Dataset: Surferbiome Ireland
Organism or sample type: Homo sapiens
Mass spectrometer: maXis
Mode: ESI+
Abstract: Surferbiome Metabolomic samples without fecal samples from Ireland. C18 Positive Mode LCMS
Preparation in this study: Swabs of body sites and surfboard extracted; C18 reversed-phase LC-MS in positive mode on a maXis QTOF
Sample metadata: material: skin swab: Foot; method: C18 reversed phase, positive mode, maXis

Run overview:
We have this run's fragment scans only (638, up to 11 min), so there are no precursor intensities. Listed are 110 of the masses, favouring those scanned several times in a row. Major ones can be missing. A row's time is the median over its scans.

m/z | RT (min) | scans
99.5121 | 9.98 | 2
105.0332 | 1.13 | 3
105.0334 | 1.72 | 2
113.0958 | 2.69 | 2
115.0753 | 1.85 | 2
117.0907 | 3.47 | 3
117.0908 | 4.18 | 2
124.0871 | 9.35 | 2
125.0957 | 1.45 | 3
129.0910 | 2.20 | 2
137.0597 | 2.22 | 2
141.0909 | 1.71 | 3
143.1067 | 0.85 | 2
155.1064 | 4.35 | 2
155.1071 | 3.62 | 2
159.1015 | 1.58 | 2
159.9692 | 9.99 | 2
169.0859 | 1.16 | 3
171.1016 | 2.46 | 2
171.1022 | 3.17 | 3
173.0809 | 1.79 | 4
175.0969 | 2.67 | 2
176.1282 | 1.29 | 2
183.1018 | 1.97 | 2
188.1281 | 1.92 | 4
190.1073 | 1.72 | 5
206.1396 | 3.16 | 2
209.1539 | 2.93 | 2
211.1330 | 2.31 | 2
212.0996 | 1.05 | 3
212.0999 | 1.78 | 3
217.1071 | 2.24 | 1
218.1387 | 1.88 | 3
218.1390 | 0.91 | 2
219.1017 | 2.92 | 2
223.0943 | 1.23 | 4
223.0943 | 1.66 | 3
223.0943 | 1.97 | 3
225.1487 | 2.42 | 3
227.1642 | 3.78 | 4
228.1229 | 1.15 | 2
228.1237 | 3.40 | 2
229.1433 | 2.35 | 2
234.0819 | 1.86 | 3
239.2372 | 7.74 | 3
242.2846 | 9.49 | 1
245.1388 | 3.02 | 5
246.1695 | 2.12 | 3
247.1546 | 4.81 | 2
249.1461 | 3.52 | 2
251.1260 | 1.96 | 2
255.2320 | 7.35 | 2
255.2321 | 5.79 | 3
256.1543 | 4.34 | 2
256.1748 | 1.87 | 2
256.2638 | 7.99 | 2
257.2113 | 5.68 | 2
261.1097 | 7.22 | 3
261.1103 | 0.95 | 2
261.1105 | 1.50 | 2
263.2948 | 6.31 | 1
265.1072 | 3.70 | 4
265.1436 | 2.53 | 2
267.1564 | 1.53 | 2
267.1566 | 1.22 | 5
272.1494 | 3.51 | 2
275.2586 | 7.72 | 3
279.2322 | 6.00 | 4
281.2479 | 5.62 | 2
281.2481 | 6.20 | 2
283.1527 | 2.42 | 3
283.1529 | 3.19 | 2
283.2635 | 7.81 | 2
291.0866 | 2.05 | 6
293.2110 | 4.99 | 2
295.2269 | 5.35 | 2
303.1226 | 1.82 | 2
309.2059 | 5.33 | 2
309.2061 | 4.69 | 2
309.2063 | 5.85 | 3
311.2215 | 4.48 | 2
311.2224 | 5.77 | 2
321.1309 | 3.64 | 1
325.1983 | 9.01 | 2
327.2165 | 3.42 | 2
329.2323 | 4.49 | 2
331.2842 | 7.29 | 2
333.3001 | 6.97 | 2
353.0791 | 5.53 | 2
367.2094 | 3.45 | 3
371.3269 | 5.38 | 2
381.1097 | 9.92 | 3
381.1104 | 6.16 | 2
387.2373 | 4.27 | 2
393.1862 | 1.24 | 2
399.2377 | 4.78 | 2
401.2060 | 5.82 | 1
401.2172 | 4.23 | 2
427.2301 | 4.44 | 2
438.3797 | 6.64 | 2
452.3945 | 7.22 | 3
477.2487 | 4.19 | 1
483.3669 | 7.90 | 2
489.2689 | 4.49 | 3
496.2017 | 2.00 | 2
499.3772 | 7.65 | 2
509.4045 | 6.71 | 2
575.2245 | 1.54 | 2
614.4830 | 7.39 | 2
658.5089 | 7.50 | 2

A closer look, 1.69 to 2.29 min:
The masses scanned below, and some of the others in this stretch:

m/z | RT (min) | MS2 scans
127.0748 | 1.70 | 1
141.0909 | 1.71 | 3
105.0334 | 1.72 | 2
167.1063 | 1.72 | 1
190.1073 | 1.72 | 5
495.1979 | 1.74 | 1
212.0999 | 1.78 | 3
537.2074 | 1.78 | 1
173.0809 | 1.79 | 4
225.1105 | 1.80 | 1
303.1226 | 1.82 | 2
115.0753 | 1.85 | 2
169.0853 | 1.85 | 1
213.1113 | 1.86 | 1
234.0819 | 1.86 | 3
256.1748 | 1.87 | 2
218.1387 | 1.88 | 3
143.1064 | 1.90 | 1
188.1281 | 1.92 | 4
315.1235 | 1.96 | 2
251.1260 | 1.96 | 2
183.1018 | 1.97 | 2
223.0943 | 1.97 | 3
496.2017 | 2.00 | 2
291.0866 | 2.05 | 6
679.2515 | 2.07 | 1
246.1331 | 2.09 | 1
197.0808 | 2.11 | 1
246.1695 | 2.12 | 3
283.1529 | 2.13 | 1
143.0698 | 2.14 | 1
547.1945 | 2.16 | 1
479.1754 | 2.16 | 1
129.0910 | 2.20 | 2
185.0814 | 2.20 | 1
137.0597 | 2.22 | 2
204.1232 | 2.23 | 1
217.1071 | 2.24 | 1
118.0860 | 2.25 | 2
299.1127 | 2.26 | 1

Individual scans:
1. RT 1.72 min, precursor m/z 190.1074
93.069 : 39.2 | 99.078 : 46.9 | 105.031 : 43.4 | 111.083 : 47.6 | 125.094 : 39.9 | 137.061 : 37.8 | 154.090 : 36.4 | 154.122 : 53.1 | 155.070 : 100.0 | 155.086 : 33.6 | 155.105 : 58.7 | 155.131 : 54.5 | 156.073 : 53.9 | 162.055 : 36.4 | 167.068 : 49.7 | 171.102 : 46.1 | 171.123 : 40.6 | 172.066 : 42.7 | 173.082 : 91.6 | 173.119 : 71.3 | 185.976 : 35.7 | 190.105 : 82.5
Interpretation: Mass differences fit H2O + NH3 to 155.070.

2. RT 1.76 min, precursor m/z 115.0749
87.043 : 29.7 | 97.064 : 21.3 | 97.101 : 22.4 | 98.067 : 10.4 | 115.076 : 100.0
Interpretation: Likely formula C6H10O2 ([M+H]+, ion C6H11O2+). A better scan would help confirm this.
Chance of each structure for C6H10O2 [M+H]+:
- 27% Ethyl methacrylate, C=C(C)C(=O)OCC
- 18% Ethyl crotonate, CC=CC(=O)OCC
- 6% 1-oxaspiro[3.3]heptan-6-ol, OC1CC2(CCO2)C1
- 49% not listed
Peak assignments:
- 87.043 C4H7O2+ loss of C2H4
- 97.064 C6H9O+ loss of H2O
- 115.076 C6H11O2+ precursor

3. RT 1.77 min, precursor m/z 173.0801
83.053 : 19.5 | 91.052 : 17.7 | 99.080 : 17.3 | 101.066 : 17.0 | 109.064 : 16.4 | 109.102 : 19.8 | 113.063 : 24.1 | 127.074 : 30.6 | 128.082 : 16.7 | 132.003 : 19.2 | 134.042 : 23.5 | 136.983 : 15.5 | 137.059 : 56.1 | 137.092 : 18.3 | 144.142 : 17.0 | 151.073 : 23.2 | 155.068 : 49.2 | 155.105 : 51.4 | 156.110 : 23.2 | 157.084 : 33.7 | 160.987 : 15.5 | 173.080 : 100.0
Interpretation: Tentative composition C8H13O4+. A better scan would help confirm this. Much of the strong signal is not assigned to this ion.

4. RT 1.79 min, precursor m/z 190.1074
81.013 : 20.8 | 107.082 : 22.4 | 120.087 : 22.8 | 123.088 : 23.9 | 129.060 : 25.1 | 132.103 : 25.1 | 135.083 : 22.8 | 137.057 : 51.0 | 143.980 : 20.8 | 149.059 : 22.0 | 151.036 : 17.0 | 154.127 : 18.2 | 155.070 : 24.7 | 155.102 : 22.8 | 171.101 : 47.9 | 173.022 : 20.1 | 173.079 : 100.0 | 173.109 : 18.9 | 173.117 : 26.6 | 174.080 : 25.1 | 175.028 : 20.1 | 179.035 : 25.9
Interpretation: The ion is C8H16NO4+. Much of the strong signal is not assigned to this ion.

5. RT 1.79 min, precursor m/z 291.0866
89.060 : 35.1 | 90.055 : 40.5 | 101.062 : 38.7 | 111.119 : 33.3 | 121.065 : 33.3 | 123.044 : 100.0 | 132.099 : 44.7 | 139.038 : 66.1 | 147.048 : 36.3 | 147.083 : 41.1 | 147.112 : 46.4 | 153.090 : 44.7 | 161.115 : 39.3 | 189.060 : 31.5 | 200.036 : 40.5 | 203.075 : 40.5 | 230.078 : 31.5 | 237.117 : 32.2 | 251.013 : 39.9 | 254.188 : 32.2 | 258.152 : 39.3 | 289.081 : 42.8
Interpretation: Likely formula C15H14O6 ([M+H]+, ion C15H15O6+). Much of the strong signal is not assigned to this ion.

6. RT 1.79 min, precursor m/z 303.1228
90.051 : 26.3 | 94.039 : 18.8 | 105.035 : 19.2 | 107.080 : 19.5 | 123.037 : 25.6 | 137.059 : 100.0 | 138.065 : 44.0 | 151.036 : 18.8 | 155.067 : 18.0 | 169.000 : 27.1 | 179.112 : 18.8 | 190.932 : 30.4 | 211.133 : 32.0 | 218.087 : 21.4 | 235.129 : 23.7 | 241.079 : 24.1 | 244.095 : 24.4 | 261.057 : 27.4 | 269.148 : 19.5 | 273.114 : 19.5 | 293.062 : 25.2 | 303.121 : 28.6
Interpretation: The ion is C17H19O5+. A better scan would help confirm this. Much of the strong signal is not assigned to this ion.

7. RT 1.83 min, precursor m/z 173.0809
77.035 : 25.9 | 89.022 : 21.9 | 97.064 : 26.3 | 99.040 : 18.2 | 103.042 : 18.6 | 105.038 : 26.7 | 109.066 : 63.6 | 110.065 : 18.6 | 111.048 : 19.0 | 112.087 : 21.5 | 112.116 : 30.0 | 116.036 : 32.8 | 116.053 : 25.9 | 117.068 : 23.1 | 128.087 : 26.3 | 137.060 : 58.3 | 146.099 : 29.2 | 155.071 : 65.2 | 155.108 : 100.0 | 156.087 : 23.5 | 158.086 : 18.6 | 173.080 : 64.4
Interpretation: Likely formula C8H12O4 ([M+H]+, ion C8H13O4+). Much of the strong signal is not assigned to this ion.

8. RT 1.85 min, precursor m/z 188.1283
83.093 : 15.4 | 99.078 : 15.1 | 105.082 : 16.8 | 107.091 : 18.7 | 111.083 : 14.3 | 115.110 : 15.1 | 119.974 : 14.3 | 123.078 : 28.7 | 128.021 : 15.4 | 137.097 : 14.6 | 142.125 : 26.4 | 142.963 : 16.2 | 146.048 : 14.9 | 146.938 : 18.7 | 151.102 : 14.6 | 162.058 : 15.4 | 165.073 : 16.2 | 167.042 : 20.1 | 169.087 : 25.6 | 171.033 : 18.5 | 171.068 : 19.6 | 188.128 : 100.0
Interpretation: Tentative composition C9H18NO3+. Much of the strong signal is not assigned to this ion.

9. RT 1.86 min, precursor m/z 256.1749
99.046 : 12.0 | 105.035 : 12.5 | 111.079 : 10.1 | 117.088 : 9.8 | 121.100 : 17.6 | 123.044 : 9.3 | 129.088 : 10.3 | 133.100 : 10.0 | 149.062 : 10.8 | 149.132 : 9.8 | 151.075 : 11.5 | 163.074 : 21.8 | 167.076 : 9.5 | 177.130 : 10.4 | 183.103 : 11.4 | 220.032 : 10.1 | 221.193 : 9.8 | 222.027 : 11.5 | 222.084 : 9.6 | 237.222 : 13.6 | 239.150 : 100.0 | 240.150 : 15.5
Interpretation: Not annotated.

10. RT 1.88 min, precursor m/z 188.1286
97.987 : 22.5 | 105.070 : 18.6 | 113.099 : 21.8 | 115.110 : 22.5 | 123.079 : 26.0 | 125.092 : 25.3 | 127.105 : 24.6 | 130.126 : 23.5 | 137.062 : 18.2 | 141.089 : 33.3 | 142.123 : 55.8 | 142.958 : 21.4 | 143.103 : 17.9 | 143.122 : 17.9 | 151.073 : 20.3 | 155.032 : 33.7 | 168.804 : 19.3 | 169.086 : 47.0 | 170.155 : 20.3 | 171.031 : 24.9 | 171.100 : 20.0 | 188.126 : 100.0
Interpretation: Mass differences fit CH2O2 to 142.123. Low-mass fragments fit 142.123 C8H16NO+.

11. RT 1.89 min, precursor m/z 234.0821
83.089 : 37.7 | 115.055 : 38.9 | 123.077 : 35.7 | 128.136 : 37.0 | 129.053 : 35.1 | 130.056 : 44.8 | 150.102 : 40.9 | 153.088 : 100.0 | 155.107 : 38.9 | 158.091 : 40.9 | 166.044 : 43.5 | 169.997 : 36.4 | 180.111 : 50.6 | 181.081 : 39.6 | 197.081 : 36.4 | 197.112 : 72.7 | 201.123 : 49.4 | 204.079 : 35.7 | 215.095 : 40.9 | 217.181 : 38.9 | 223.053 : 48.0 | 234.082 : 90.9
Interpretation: Unassigned.

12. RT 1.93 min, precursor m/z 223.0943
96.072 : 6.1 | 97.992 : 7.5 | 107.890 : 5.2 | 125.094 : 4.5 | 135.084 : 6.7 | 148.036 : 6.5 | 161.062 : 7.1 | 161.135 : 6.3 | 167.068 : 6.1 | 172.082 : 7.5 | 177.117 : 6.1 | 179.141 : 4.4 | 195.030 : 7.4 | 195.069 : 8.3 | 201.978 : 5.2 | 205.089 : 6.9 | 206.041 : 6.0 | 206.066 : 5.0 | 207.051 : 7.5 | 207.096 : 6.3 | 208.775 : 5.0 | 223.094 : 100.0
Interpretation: Tentative composition C10H16NaO4+. A better scan would help confirm this.

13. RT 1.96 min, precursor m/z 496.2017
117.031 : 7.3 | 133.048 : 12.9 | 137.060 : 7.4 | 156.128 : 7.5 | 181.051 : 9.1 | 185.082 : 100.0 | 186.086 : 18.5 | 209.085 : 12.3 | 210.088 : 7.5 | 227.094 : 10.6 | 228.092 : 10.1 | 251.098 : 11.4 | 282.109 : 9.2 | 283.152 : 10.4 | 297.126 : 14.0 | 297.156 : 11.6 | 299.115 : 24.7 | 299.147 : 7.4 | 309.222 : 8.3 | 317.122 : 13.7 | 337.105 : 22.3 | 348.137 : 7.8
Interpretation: Tentative composition C20H34NO13+.
Peak assignments:
- 137.060 C8H9O2+
- 185.082 C9H13O4+
- 227.094 C14H13NO2+•
- 228.092 C18H12+•
- 283.152 C15H23O5+
- 299.115 C17H17NO4+•
- 299.147 C15H23O6+ loss of C5H11NO7
- 317.122 C14H21O8+ loss of C6H13NO5

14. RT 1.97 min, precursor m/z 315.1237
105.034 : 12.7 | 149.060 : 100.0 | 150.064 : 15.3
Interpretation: Likely formula C18H18O5 ([M+H]+, ion C18H19O5+). A better scan would help confirm this.
Chance of each structure for C18H18O5 [M+H]+:
- 24% Diethylene glycol dibenzoate, O=C(OCCOCCOC(=O)c1ccccc1)c1ccccc1
- 76% not listed
Peak assignments:
- 105.034 C7H5O+
- 149.060 C9H9O2+ loss of C9H10O3

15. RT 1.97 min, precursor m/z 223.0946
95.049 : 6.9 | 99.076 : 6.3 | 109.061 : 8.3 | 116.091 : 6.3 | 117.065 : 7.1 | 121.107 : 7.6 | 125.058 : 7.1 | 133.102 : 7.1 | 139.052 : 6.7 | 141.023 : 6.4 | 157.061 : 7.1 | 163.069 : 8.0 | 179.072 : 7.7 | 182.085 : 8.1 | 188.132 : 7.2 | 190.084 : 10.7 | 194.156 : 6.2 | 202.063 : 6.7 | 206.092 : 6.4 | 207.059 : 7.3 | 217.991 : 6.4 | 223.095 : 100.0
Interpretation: Tentative composition C10H16NaO4+.

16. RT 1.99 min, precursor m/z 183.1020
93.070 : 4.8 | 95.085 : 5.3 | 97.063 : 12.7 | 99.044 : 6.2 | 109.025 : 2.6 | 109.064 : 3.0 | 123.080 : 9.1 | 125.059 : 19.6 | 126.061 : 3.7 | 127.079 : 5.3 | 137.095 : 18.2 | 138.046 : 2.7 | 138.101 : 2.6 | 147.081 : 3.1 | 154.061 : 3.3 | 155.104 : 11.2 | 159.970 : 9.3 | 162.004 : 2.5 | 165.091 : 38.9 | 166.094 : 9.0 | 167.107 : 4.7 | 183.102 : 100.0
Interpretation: Likely formula C10H14O3 ([M+H]+, ion C10H15O3+). A better scan would help confirm this.
Peak assignments:
- 93.070 C7H9+ loss of C3H6O3
- 95.085 C7H11+ loss of C3H4O3
- 99.044 C5H7O2+ loss of C5H8O
- 123.080 C8H11O+ loss of C2H4O2
- 125.059 C7H9O2+ loss of C3H6O
- 147.081 C10H11O+ loss of 2 H2O
- 165.091 C10H13O2+ loss of H2O
- 183.102 C10H15O3+ precursor

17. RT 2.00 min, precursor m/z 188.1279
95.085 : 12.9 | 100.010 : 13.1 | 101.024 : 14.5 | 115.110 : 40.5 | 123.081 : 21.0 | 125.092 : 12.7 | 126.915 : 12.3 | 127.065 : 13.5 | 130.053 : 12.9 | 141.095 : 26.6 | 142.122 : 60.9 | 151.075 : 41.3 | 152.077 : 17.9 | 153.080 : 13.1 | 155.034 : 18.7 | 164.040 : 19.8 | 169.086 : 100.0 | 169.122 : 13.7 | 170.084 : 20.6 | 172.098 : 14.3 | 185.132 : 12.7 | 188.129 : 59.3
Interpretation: Likely formula C9H17NO3 ([M+H]+, ion C9H18NO3+). Much of the strong signal is not assigned to this ion.

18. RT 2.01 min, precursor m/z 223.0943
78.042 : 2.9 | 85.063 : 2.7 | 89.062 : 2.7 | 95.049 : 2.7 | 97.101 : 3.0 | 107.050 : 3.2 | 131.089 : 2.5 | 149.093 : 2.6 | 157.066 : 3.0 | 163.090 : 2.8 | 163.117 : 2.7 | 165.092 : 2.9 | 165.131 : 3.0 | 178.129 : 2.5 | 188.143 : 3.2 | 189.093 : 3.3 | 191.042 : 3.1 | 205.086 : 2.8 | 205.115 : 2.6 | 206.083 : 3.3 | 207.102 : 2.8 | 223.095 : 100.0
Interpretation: Tentative composition C10H16NaO4+. A better scan would help confirm this.

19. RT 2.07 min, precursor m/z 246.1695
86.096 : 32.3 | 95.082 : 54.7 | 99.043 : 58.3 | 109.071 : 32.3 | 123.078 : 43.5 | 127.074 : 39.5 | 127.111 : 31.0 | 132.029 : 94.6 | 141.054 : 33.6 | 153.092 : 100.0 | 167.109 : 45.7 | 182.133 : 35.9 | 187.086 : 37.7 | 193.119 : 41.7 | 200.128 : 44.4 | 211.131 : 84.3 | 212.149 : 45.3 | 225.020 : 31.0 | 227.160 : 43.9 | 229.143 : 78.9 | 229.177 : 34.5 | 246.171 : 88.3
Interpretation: Tentative composition C12H24NO4+.

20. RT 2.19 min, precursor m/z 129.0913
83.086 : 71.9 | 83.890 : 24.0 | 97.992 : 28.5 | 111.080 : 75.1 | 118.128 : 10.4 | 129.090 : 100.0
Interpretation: Likely formula C7H12O2 ([M+H]+, ion C7H13O2+).
Chance of each structure for C7H12O2 [M+H]+:
- 12% 3-hydroxy-3,4-dimethylpent-4-en-2-one, C=C(C)C(C)(O)C(C)=O
- 12% 5-propyloxolan-2-one, CCCC1CCC(=O)O1
- 8% CC1CCC(=O)OC1C
- 68% not listed
Peak assignments:
- 83.086 C6H11+ loss of CH2O2
- 111.080 C7H11O+ loss of H2O
- 129.090 C7H13O2+ precursor

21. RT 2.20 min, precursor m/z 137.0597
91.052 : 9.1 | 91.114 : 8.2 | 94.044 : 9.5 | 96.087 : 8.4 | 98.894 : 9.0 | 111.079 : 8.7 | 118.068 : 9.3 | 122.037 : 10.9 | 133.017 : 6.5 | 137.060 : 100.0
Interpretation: Likely formula C8H8O2 ([M+H]+, ion C8H9O2+).

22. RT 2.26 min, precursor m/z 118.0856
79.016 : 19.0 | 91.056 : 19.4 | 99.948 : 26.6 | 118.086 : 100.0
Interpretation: The ion is C5H12NO2+. A better scan would help confirm this.

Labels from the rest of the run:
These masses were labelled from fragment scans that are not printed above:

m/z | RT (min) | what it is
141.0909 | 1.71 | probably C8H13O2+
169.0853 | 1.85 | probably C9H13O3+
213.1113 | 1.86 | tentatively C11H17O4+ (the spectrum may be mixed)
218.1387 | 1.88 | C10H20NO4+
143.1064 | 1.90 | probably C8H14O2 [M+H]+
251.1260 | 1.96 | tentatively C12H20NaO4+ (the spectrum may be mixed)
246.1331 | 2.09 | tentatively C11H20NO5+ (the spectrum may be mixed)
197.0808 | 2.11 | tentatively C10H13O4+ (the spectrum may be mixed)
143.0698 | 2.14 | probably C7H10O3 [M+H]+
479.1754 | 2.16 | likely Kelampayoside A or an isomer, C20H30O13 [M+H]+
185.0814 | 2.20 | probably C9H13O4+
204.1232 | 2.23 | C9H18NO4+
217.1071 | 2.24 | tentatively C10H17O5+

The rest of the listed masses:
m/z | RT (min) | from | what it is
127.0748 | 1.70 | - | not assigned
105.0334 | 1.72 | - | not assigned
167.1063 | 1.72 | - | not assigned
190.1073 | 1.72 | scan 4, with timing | probably [M+NH4]+ of the molecule that gives 173.0809 (C8H12O4)
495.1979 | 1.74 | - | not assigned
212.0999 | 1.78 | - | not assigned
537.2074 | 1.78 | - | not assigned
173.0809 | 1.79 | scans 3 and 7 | probably C8H12O4 [M+H]+ (the spectrum may be mixed)
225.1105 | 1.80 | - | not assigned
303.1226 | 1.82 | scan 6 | probably C17H19O5+ (the spectrum may be mixed)
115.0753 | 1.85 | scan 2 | probably C6H10O2 [M+H]+
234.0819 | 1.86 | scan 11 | not assigned
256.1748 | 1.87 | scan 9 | not assigned
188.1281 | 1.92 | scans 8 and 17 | probably C9H17NO3 [M+H]+ (the spectrum may be mixed)
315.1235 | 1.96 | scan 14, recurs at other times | probably C18H18O5 [M+H]+ (perhaps background, or a peak's tail)
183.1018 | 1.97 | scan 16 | probably C10H14O3 [M+H]+
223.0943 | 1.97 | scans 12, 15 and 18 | tentatively C10H16NaO4+
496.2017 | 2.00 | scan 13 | tentatively C20H34NO13+
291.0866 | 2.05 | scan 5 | probably C15H14O6 [M+H]+ (the spectrum may be mixed)
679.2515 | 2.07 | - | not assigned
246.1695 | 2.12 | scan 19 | tentatively C12H24NO4+
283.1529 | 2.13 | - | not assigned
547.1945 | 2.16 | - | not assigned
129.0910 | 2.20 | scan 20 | probably C7H12O2 [M+H]+
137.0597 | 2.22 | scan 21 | probably C8H8O2 [M+H]+
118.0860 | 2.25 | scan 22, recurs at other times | probably C5H12NO2+ (perhaps background, or a peak's tail)
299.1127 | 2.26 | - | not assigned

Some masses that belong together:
- At 1.79 min, 2 masses probably come from one molecule, C8H12O4: 173.0809 [M+H]+ and 190.1073 [M+NH4]+.